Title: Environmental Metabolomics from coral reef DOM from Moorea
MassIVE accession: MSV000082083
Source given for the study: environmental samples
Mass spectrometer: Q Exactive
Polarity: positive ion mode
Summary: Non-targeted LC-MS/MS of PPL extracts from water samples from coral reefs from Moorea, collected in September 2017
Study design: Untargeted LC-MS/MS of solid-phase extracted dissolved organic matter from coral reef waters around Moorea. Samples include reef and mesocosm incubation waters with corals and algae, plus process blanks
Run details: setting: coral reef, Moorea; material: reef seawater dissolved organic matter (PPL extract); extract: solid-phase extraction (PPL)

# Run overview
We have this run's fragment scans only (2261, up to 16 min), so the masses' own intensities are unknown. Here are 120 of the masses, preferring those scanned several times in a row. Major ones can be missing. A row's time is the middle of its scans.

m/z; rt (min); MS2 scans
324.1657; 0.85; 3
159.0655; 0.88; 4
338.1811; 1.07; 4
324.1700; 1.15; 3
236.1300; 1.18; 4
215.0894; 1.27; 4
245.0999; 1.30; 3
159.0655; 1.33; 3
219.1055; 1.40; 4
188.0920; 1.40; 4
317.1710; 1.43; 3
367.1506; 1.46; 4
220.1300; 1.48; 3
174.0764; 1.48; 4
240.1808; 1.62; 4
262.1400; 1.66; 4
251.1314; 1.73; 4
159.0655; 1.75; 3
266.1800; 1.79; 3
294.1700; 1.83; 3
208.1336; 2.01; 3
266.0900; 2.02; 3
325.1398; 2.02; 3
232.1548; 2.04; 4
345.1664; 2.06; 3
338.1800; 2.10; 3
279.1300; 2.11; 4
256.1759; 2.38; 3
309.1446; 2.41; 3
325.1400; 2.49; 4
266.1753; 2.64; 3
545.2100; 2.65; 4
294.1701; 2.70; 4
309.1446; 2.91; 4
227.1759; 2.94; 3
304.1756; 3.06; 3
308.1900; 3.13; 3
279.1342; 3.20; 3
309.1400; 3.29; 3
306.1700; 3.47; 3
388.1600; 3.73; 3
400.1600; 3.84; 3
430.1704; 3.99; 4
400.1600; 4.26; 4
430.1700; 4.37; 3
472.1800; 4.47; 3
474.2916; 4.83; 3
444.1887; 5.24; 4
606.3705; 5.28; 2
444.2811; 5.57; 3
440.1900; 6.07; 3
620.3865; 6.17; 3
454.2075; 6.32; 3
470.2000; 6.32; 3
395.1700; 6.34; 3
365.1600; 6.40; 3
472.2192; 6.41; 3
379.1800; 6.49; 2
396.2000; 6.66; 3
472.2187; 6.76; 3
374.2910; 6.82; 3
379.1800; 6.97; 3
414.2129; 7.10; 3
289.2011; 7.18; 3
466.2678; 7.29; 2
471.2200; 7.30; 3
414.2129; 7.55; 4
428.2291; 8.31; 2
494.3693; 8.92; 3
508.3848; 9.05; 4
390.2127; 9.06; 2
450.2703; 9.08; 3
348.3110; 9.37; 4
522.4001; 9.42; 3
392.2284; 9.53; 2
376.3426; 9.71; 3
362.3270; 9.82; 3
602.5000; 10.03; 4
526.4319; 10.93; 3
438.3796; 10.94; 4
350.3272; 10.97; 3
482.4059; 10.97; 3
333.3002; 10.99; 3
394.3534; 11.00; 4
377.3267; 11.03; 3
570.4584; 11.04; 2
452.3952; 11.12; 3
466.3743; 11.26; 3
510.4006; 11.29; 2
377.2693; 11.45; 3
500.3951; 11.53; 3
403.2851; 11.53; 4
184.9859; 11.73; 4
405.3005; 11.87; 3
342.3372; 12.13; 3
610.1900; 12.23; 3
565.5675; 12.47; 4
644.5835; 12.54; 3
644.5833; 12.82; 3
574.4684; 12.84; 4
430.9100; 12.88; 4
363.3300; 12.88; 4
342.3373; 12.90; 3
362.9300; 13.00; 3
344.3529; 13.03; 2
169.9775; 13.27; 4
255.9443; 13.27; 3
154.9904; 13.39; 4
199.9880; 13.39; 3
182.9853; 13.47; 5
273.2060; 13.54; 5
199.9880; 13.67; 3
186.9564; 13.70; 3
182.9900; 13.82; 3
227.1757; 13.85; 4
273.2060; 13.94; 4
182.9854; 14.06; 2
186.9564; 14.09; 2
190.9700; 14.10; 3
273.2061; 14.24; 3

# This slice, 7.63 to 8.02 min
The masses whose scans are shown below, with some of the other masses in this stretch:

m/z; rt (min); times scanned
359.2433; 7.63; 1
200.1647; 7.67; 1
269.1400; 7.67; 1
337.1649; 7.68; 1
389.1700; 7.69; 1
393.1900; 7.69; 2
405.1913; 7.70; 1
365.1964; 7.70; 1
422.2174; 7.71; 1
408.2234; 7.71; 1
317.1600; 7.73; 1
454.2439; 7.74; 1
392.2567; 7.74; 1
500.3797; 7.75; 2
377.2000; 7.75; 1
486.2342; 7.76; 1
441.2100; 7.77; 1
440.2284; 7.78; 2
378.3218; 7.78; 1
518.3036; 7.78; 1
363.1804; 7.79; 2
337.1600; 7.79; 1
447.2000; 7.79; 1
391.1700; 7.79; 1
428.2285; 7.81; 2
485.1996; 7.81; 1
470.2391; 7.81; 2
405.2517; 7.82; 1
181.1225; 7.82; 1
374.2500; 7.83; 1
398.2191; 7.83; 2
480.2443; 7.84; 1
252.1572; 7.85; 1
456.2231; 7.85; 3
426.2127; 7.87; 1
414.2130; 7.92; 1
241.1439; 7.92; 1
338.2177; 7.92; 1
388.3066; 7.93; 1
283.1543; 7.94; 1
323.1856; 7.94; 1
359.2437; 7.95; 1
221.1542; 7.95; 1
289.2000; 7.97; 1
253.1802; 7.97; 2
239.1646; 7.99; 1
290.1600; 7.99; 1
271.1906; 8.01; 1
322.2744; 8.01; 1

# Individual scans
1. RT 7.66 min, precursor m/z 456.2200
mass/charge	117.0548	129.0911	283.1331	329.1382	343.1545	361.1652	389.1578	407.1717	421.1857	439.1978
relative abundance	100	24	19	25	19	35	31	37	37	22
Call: By mass alone: 129.0911 C7H13O2+, 117.0548 C5H9O3+. No confident formula. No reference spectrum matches.

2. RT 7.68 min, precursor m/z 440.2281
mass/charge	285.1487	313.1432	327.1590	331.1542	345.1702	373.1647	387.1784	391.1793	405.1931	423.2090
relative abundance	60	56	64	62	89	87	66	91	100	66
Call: C22H34NO8+; most likely C22H30O8 as [M+NH4]+. No structure assigned. (p = 0.95).
Peak formulas, by exact mass:
  405.1931: C22H29O7+
  373.1647: C21H25O6+
  345.1702: C20H25O5+
  331.1542: C19H23O5+
  327.1590: C20H23O4+
  313.1432: C19H21O4+

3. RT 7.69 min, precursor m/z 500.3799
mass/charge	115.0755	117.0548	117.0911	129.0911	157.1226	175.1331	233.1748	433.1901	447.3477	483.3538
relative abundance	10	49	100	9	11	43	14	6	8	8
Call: Likely PPG (8), CC(O)COC(C)COC(C)COC(C)COC(C)COC(C)COC(C)COC(C)CO or a close isomer (C24H50O9, [M+NH4]+). (p = 0.71).
Candidates for C24H50O9 [M+NH4]+, with the chance of each:
  PPG (8), CC(O)COC(C)COC(C)COC(C)COC(C)COC(C)COC(C)COC(C)CO 18%
  none of these 82%
Peak formulas, by exact mass:
  483.3538: C24H51O9+
  233.1748: C12H25O4+
  175.1331: C9H19O3+
  157.1226: C9H17O2+
  129.0911: C7H13O2+
  117.0911: C6H13O2+
  117.0548: C5H9O3+
  115.0755: C6H11O2+

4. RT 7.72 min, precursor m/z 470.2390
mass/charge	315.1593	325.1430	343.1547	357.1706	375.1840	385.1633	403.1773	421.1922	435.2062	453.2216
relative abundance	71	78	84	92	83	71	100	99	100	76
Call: C23H36NO9+; most likely C23H32O9 as [M+NH4]+. No structure assigned. (p = 0.93).
Peak formulas, by exact mass:
  403.1773: C22H27O7+
  357.1706: C21H25O5+
  343.1547: C20H23O5+
  325.1430: C20H21O4+

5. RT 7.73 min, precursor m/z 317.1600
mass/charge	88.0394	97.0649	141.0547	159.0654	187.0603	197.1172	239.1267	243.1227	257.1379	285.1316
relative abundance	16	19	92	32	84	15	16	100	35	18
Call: C15H25O7+; most likely C15H24O7 as [M+H]+. No structure assigned. (p = 0.90).
Peak formulas, by exact mass:
  257.1379: C13H21O5+
  243.1227: C12H19O5+
  197.1172: C11H17O3+
  187.0603: C8H11O5+
  159.0654: C7H11O4+
  141.0547: C7H9O3+
  97.0649: C6H9O+

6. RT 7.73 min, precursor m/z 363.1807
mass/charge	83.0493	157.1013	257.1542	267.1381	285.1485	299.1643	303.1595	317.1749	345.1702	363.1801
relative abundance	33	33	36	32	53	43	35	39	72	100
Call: Composition C20H27O6+; not identified further. (p = 1.00).
Peak formulas, by exact mass:
  363.1801: C20H27O6+ precursor
  345.1702: C20H25O5+
  317.1749: C19H25O4+
  303.1595: C18H23O4+
  299.1643: C19H23O3+
  285.1485: C18H21O3+
  267.1381: C18H19O2+
  257.1542: C17H21O2+
  157.1013: C12H13+
  83.0493: C5H7O+

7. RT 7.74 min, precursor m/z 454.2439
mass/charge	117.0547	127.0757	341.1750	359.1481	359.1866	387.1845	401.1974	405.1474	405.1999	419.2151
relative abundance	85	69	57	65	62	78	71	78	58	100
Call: C23H36NO8+; most likely C23H32O8 as [M+NH4]+. No structure assigned. (p = 0.96).
Peak formulas, by exact mass:
  401.1974: C23H29O6+
  359.1866: C21H27O5+
  359.1481: C20H23O6+
  341.1750: C21H25O4+
  127.0757: C7H11O2+
  117.0547: C5H9O3+

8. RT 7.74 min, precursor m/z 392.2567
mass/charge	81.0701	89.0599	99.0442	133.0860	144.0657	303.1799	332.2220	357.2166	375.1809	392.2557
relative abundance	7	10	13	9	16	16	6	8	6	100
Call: By mass alone: 144.0657 C6H10NO3+, 99.0442 C5H7O2+, 89.0599 C4H9O2+, 81.0701 C6H9+. No confident formula. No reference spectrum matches.

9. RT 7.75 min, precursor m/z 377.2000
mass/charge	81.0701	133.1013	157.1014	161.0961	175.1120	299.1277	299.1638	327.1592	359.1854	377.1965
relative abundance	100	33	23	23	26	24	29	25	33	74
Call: By mass alone: 157.1014 C12H13+, 133.1013 C10H13+, 81.0701 C6H9+. No confident formula. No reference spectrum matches.

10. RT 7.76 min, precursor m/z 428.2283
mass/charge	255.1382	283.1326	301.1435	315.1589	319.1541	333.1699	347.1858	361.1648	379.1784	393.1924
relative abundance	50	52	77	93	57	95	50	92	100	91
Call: C21H34NO8+; most likely C21H30O8 as [M+NH4]+. No structure assigned. (p = 0.94).
Peak formulas, by exact mass:
  393.1924: C21H29O7+
  361.1648: C20H25O6+
  347.1858: C20H27O5+
  333.1699: C19H25O5+
  319.1541: C18H23O5+
  315.1589: C19H23O4+
  301.1435: C18H21O4+
  283.1326: C18H19O3+

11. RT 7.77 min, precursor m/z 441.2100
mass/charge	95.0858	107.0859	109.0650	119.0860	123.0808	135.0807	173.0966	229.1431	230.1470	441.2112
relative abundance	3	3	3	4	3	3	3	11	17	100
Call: Composition C20H34NaO9+; not identified further. Another ion of the same compound would help confirm this. (p = 0.93).
Peak formulas, by exact mass:
  441.2112: C20H34NaO9+ precursor
  229.1431: C12H21O4+
  173.0966: C12H13O+
  135.0807: C9H11O+
  123.0808: C8H11O+
  119.0860: C9H11+
  109.0650: C7H9O+
  107.0859: C8H11+
  95.0858: C7H11+

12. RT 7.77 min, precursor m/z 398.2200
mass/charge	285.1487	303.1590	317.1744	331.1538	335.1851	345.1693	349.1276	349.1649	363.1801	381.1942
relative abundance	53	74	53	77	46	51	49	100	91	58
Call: C20H32NO7+; most likely C20H28O7 as [M+NH4]+. No structure assigned. (p = 0.95).
Peak formulas, by exact mass:
  363.1801: C20H27O6+
  349.1649: C19H25O6+
  345.1693: C20H25O5+
  335.1851: C19H27O5+
  331.1538: C19H23O5+
  317.1744: C19H25O4+
  303.1590: C18H23O4+
  285.1487: C18H21O3+

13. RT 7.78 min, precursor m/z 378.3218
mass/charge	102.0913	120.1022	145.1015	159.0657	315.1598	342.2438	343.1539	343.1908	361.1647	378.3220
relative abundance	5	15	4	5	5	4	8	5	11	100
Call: By mass alone: 145.1015 C11H13+, 120.1022 C5H14NO2+, 102.0913 C5H12NO+. No confident formula. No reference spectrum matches.

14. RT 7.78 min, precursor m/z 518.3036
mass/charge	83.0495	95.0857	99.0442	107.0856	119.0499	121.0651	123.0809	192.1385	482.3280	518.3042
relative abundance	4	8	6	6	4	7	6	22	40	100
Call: Losses from the precursor: HCl to 482.3280. By mass alone: 123.0809 C8H11O+, 121.0651 C8H9O+, 107.0856 C8H11+, 99.0442 C5H7O2+, 95.0857 C7H11+, 83.0495 C5H7O+. No confident formula. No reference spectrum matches.

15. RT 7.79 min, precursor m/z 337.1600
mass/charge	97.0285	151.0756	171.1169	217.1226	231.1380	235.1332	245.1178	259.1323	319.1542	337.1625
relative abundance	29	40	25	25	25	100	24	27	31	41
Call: Likely calcium adduct ion: CaC13H31NO4S+. (p = 0.65)

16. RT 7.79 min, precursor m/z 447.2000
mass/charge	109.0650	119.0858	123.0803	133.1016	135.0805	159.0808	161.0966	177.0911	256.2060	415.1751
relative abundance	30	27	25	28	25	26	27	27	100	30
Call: Losses from the precursor: CH4O to 415.1751. By mass alone: 135.0805 C9H11O+, 133.1016 C10H13+, 119.0858 C9H11+, 109.0650 C7H9O+. No confident formula. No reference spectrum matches.

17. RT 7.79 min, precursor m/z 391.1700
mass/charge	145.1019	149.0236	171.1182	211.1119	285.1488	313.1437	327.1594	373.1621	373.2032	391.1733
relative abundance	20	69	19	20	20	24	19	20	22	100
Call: By mass alone: 145.1019 C11H13+. No confident formula. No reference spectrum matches.

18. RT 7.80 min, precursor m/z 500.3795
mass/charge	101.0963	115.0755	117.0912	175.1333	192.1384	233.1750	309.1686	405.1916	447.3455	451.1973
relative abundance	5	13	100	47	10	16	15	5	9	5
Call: Likely PPG (8), CC(O)COC(C)COC(C)COC(C)COC(C)COC(C)COC(C)COC(C)CO or a close isomer (C24H50O9, [M+NH4]+). (p = 0.80). Likely class: Organooxygen compounds.
Candidates for C24H50O9 [M+NH4]+, with the chance of each:
  PPG (8), CC(O)COC(C)COC(C)COC(C)COC(C)COC(C)COC(C)COC(C)CO 21%
  none of these 79%
Peak formulas, by exact mass:
  233.1750: C12H25O4+
  192.1384: C12H18NO+
  175.1333: C9H19O3+
  117.0912: C6H13O2+
  115.0755: C6H11O2+
  101.0963: C6H13O+

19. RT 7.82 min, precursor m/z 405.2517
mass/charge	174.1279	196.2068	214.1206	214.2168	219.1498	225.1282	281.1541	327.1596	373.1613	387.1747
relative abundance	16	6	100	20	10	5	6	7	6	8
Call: Composition C24H34N2NaO2+; not identified further. This scan alone may not settle the call. (p = 0.94).
Peak formulas, by exact mass:
  281.1541: C19H21O2+
  225.1282: C16H17O+
  219.1498: C13H19N2O+
  214.2168: C13H28NO+
  214.1206: C12H17NNaO+
  196.2068: C13H26N+
  174.1279: C12H16N+

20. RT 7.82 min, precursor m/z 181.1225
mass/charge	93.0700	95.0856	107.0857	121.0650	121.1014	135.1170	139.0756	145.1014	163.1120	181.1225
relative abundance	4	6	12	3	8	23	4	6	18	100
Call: C11H16O2, seen as [M+H]+. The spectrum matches Dihydroactinidiolide, CC1(C)CCCC2(C)OC(=O)C=C12 (MSI level 2). (Organoheterocyclic compounds > Benzofurans).
Peak formulas, by exact mass:
  181.1225: C11H17O2+ precursor
  163.1120: C11H15O+
  145.1014: C11H13+
  139.0756: C8H11O2+
  135.1170: C10H15+
  121.1014: C9H13+
  121.0650: C8H9O+
  107.0857: C8H11+
  95.0856: C7H11+
  93.0700: C7H9+

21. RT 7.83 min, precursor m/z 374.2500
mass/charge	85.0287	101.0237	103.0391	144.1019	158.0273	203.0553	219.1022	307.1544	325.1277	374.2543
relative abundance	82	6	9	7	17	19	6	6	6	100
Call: By mass alone: 103.0391 C4H7O3+, 101.0237 C4H5O3+, 85.0287 C4H5O2+. No confident formula. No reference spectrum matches.

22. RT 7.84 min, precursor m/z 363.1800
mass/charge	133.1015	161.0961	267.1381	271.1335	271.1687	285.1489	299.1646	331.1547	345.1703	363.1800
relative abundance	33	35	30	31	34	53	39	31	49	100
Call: Composition C20H27O6+; not identified further. (p = 1.00).
Peak formulas, by exact mass:
  363.1800: C20H27O6+ precursor
  345.1703: C20H25O5+
  331.1547: C19H23O5+
  299.1646: C19H23O3+
  285.1489: C18H21O3+
  271.1687: C18H23O2+
  271.1335: C17H19O3+
  267.1381: C18H19O2+
  161.0961: C11H13O+
  133.1015: C10H13+

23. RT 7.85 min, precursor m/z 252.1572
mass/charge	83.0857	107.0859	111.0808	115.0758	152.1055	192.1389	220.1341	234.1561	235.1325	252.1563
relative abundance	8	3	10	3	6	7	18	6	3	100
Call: By mass alone: 115.0758 C6H11O2+, 111.0808 C7H11O+, 83.0857 C6H11+. No confident formula. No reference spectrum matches.

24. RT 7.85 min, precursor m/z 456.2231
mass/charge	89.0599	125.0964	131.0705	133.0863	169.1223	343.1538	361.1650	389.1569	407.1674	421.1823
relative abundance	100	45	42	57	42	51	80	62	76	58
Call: C22H34NO9+; most likely C22H30O9 as [M+NH4]+. No structure assigned. (p = 0.96).
Peak formulas, by exact mass:
  361.1650: C20H25O6+
  343.1538: C20H23O5+
  169.1223: C10H17O2+
  133.0863: C6H13O3+
  131.0705: C6H11O3+
  125.0964: C8H13O+
  89.0599: C4H9O2+

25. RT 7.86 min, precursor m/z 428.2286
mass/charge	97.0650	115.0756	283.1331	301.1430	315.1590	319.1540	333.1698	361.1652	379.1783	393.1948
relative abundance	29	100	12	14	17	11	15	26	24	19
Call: C21H34NO8+; most likely C21H30O8 as [M+NH4]+. No structure assigned. (p = 0.97).
Peak formulas, by exact mass:
  361.1652: C20H25O6+
  333.1698: C19H25O5+
  319.1540: C18H23O5+
  315.1590: C19H23O4+
  301.1430: C18H21O4+
  283.1331: C18H19O3+
  115.0756: C6H11O2+
  97.0650: C6H9O+

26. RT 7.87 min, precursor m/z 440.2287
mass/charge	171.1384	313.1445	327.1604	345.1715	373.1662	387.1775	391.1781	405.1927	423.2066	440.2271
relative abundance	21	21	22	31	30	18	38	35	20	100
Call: Composition C22H34NO8+; not identified further. (p = 1.00).
Peak formulas, by exact mass:
  440.2271: C22H34NO8+ precursor
  405.1927: C22H29O7+
  373.1662: C21H25O6+
  345.1715: C20H25O5+
  327.1604: C20H23O4+
  313.1445: C19H21O4+
  171.1384: C10H19O2+

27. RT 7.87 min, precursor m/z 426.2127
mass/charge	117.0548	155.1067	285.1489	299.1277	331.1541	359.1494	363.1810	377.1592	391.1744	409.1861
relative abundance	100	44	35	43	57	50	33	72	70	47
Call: C21H32NO8+; most likely C21H28O8 as [M+NH4]+. No structure assigned. (p = 0.96).
Peak formulas, by exact mass:
  409.1861: C21H29O8+
  391.1744: C21H27O7+
  377.1592: C20H25O7+
  363.1810: C20H27O6+
  359.1494: C20H23O6+
  331.1541: C19H23O5+
  299.1277: C18H19O4+
  285.1489: C18H21O3+
  155.1067: C9H15O2+
  117.0548: C5H9O3+

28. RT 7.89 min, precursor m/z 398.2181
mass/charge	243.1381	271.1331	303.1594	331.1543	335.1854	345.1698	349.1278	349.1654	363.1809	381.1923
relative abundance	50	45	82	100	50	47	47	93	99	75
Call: C20H32NO7+; most likely C20H28O7 as [M+NH4]+. No structure assigned. (p = 0.97).
Peak formulas, by exact mass:
  381.1923: C20H29O7+
  363.1809: C20H27O6+
  349.1654: C19H25O6+
  345.1698: C20H25O5+
  335.1854: C19H27O5+
  331.1543: C19H23O5+
  303.1594: C18H23O4+
  271.1331: C17H19O3+

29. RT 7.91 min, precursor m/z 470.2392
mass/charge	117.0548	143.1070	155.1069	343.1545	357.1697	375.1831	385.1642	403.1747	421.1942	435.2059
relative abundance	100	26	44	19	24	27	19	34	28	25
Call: Best ion formula, uncertain: C23H36NO9+. (p = 0.81).
Peak formulas, by exact mass:
  403.1747: C22H27O7+
  385.1642: C22H25O6+
  357.1697: C21H25O5+
  343.1545: C20H23O5+
  155.1069: C9H15O2+
  143.1070: C8H15O2+
  117.0548: C5H9O3+

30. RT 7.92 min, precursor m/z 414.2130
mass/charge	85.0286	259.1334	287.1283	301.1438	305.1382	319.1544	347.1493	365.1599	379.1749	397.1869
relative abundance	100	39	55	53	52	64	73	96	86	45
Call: C20H32NO8+; most likely C20H28O8 as [M+NH4]+. No structure assigned. (p = 0.97).
Peak formulas, by exact mass:
  397.1869: C20H29O8+
  379.1749: C20H27O7+
  365.1599: C19H25O7+
  347.1493: C19H23O6+
  319.1544: C18H23O5+
  305.1382: C17H21O5+
  301.1438: C18H21O4+
  287.1283: C17H19O4+
  85.0286: C4H5O2+

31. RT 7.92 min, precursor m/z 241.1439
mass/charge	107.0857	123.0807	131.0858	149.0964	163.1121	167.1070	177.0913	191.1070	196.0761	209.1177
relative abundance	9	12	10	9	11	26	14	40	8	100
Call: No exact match. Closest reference: Methyl jasmonate, CCC=CCC1C(=O)CCC1CC(=O)OC ([M+H]+ 225.1485), shifted by +15.9949 (+O). Formula C13H20O4, [M+H]+. The link is tentative.
Peak formulas, by exact mass:
  209.1177: C12H17O3+
  191.1070: C12H15O2+
  167.1070: C10H15O2+
  163.1121: C11H15O+
  149.0964: C10H13O+
  131.0858: C10H11+
  123.0807: C8H11O+
  107.0857: C8H11+

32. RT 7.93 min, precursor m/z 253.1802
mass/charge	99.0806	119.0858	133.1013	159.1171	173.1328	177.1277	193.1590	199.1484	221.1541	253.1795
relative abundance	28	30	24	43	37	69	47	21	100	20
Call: Composition C15H25O3+; not identified further. (p = 1.00).
Peak formulas, by exact mass:
  253.1795: C15H25O3+ precursor
  221.1541: C14H21O2+
  199.1484: C15H19+
  193.1590: C13H21O+
  177.1277: C12H17O+
  173.1328: C13H17+
  159.1171: C12H15+
  133.1013: C10H13+
  119.0858: C9H11+
  99.0806: C6H11O+

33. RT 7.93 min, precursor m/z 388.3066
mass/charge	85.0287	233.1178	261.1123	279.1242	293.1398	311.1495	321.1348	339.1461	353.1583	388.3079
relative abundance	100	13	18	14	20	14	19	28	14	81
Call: Composition C21H42NO5+; not identified further.

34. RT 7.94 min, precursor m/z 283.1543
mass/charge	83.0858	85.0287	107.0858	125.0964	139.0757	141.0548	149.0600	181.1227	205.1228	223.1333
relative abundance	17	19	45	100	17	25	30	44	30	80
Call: C15H23O5+; most likely C15H22O5 as [M+H]+. No structure assigned. (p = 0.88).
Peak formulas, by exact mass:
  223.1333: C13H19O3+
  205.1228: C13H17O2+
  181.1227: C11H17O2+
  149.0600: C9H9O2+
  141.0548: C7H9O3+
  139.0757: C8H11O2+
  125.0964: C8H13O+
  107.0858: C8H11+
  85.0287: C4H5O2+
  83.0858: C6H11+

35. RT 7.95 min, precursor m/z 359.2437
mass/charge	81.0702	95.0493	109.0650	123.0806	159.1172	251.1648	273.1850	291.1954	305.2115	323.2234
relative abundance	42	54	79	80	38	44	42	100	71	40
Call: C19H35O6+; most likely C19H34O6 as [M+H]+. No structure assigned. (p = 0.96). Likely class: Fatty Acyls.
Peak formulas, by exact mass:
  323.2234: C19H31O4+
  305.2115: C19H29O3+
  291.1954: C18H27O3+
  273.1850: C18H25O2+
  159.1172: C12H15+
  123.0806: C8H11O+
  109.0650: C7H9O+
  95.0493: C6H7O+
  81.0702: C6H9+

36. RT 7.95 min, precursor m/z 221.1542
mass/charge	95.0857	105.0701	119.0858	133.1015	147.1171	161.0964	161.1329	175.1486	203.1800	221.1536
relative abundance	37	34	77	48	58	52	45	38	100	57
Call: Composition C14H21O2+; not identified further. (p = 0.99).
Peak formulas, by exact mass:
  221.1536: C14H21O2+ precursor
  175.1486: C13H19+
  161.1329: C12H17+
  161.0964: C11H13O+
  147.1171: C11H15+
  133.1015: C10H13+
  119.0858: C9H11+
  105.0701: C8H9+
  95.0857: C7H11+

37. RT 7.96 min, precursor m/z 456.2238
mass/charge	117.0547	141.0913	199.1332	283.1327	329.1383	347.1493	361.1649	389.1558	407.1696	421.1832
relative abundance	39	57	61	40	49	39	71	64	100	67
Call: Composition C22H34NO9+; not identified further. (p = 1.00).
Peak formulas, by exact mass:
  407.1696: C21H27O8+
  361.1649: C20H25O6+
  347.1493: C19H23O6+
  329.1383: C19H21O5+
  199.1332: C11H19O3+
  141.0913: C8H13O2+
  117.0547: C5H9O3+

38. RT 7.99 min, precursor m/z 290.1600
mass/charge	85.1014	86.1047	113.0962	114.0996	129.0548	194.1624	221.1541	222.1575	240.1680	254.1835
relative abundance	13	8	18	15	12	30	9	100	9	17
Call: Composition C13H24NO6+; not identified further. This scan alone may not settle the call. Much of the strong signal is not assigned to this ion.

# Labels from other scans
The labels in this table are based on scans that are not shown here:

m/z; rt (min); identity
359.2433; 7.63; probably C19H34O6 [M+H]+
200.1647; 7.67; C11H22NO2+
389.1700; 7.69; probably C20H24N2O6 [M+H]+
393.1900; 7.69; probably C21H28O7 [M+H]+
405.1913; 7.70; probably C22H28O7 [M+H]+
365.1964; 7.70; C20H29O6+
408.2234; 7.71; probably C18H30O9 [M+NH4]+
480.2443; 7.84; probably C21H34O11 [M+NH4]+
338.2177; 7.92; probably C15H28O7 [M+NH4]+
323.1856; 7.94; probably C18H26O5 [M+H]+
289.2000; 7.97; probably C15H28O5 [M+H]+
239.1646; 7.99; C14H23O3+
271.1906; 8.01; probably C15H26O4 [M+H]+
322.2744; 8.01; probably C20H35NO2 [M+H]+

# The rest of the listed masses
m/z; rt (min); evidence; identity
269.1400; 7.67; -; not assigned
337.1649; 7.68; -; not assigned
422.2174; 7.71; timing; probably [M+NH4]+ of the molecule that gives 405.1913 (C22H28O7)
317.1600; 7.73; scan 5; probably C15H24O7 [M+H]+
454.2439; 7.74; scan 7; probably C23H32O8 [M+NH4]+
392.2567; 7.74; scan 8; not assigned
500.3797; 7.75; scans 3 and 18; likely PPG (8) or an isomer, C24H50O9 [M+NH4]+, usually a lab contaminant
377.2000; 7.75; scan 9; not assigned
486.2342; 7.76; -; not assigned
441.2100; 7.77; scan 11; probably C20H34NaO9+
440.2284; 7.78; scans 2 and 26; probably C22H30O8 [M+NH4]+
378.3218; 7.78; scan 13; not assigned
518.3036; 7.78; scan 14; not assigned
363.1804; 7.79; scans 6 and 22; C20H27O6+
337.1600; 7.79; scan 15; probably a calcium adduct ion
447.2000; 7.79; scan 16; not assigned
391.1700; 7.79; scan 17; not assigned
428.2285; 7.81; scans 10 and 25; probably C21H30O8 [M+NH4]+
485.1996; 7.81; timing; probably [M+Na]+ of the molecule that gives 480.2443 (C21H34O11)
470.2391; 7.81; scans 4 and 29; probably C23H32O9 [M+NH4]+
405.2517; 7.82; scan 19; probably C24H34N2NaO2+
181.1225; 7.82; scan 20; putatively Dihydroactinidiolide, C11H16O2 [M+H]+
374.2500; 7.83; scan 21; not assigned
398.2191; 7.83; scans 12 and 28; probably C20H28O7 [M+NH4]+
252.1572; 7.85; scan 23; not assigned
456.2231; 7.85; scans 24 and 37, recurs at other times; probably C22H30O9 [M+NH4]+ (perhaps background, or a peak's tail)
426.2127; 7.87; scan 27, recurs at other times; probably C21H28O8 [M+NH4]+ (perhaps background, or a peak's tail)
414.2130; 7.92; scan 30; probably C20H28O8 [M+NH4]+
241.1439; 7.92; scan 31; probably C13H20O4 [M+H]+
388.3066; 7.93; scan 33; probably C21H42NO5+
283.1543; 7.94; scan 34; probably C15H22O5 [M+H]+
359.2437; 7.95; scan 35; probably C19H34O6 [M+H]+
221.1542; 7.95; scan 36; C14H21O2+
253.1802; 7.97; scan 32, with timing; probably [M+H-H2O]+ of the molecule that gives 271.1906 (C15H26O4)
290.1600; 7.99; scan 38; probably C13H24NO6+ (the spectrum may be mixed)

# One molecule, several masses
- At 7.70 min, 2 masses probably come from one molecule, C22H28O7: 405.1913 [M+H]+ and 422.2174 [M+NH4]+.
- At 7.84 min, 2 masses probably come from one molecule, C21H34O11: 480.2443 [M+NH4]+ and 485.1996 [M+Na]+.
- At 8.01 min, 2 masses probably come from one molecule, C15H26O4: 271.1906 [M+H]+ and 253.1802 [M+H-H2O]+.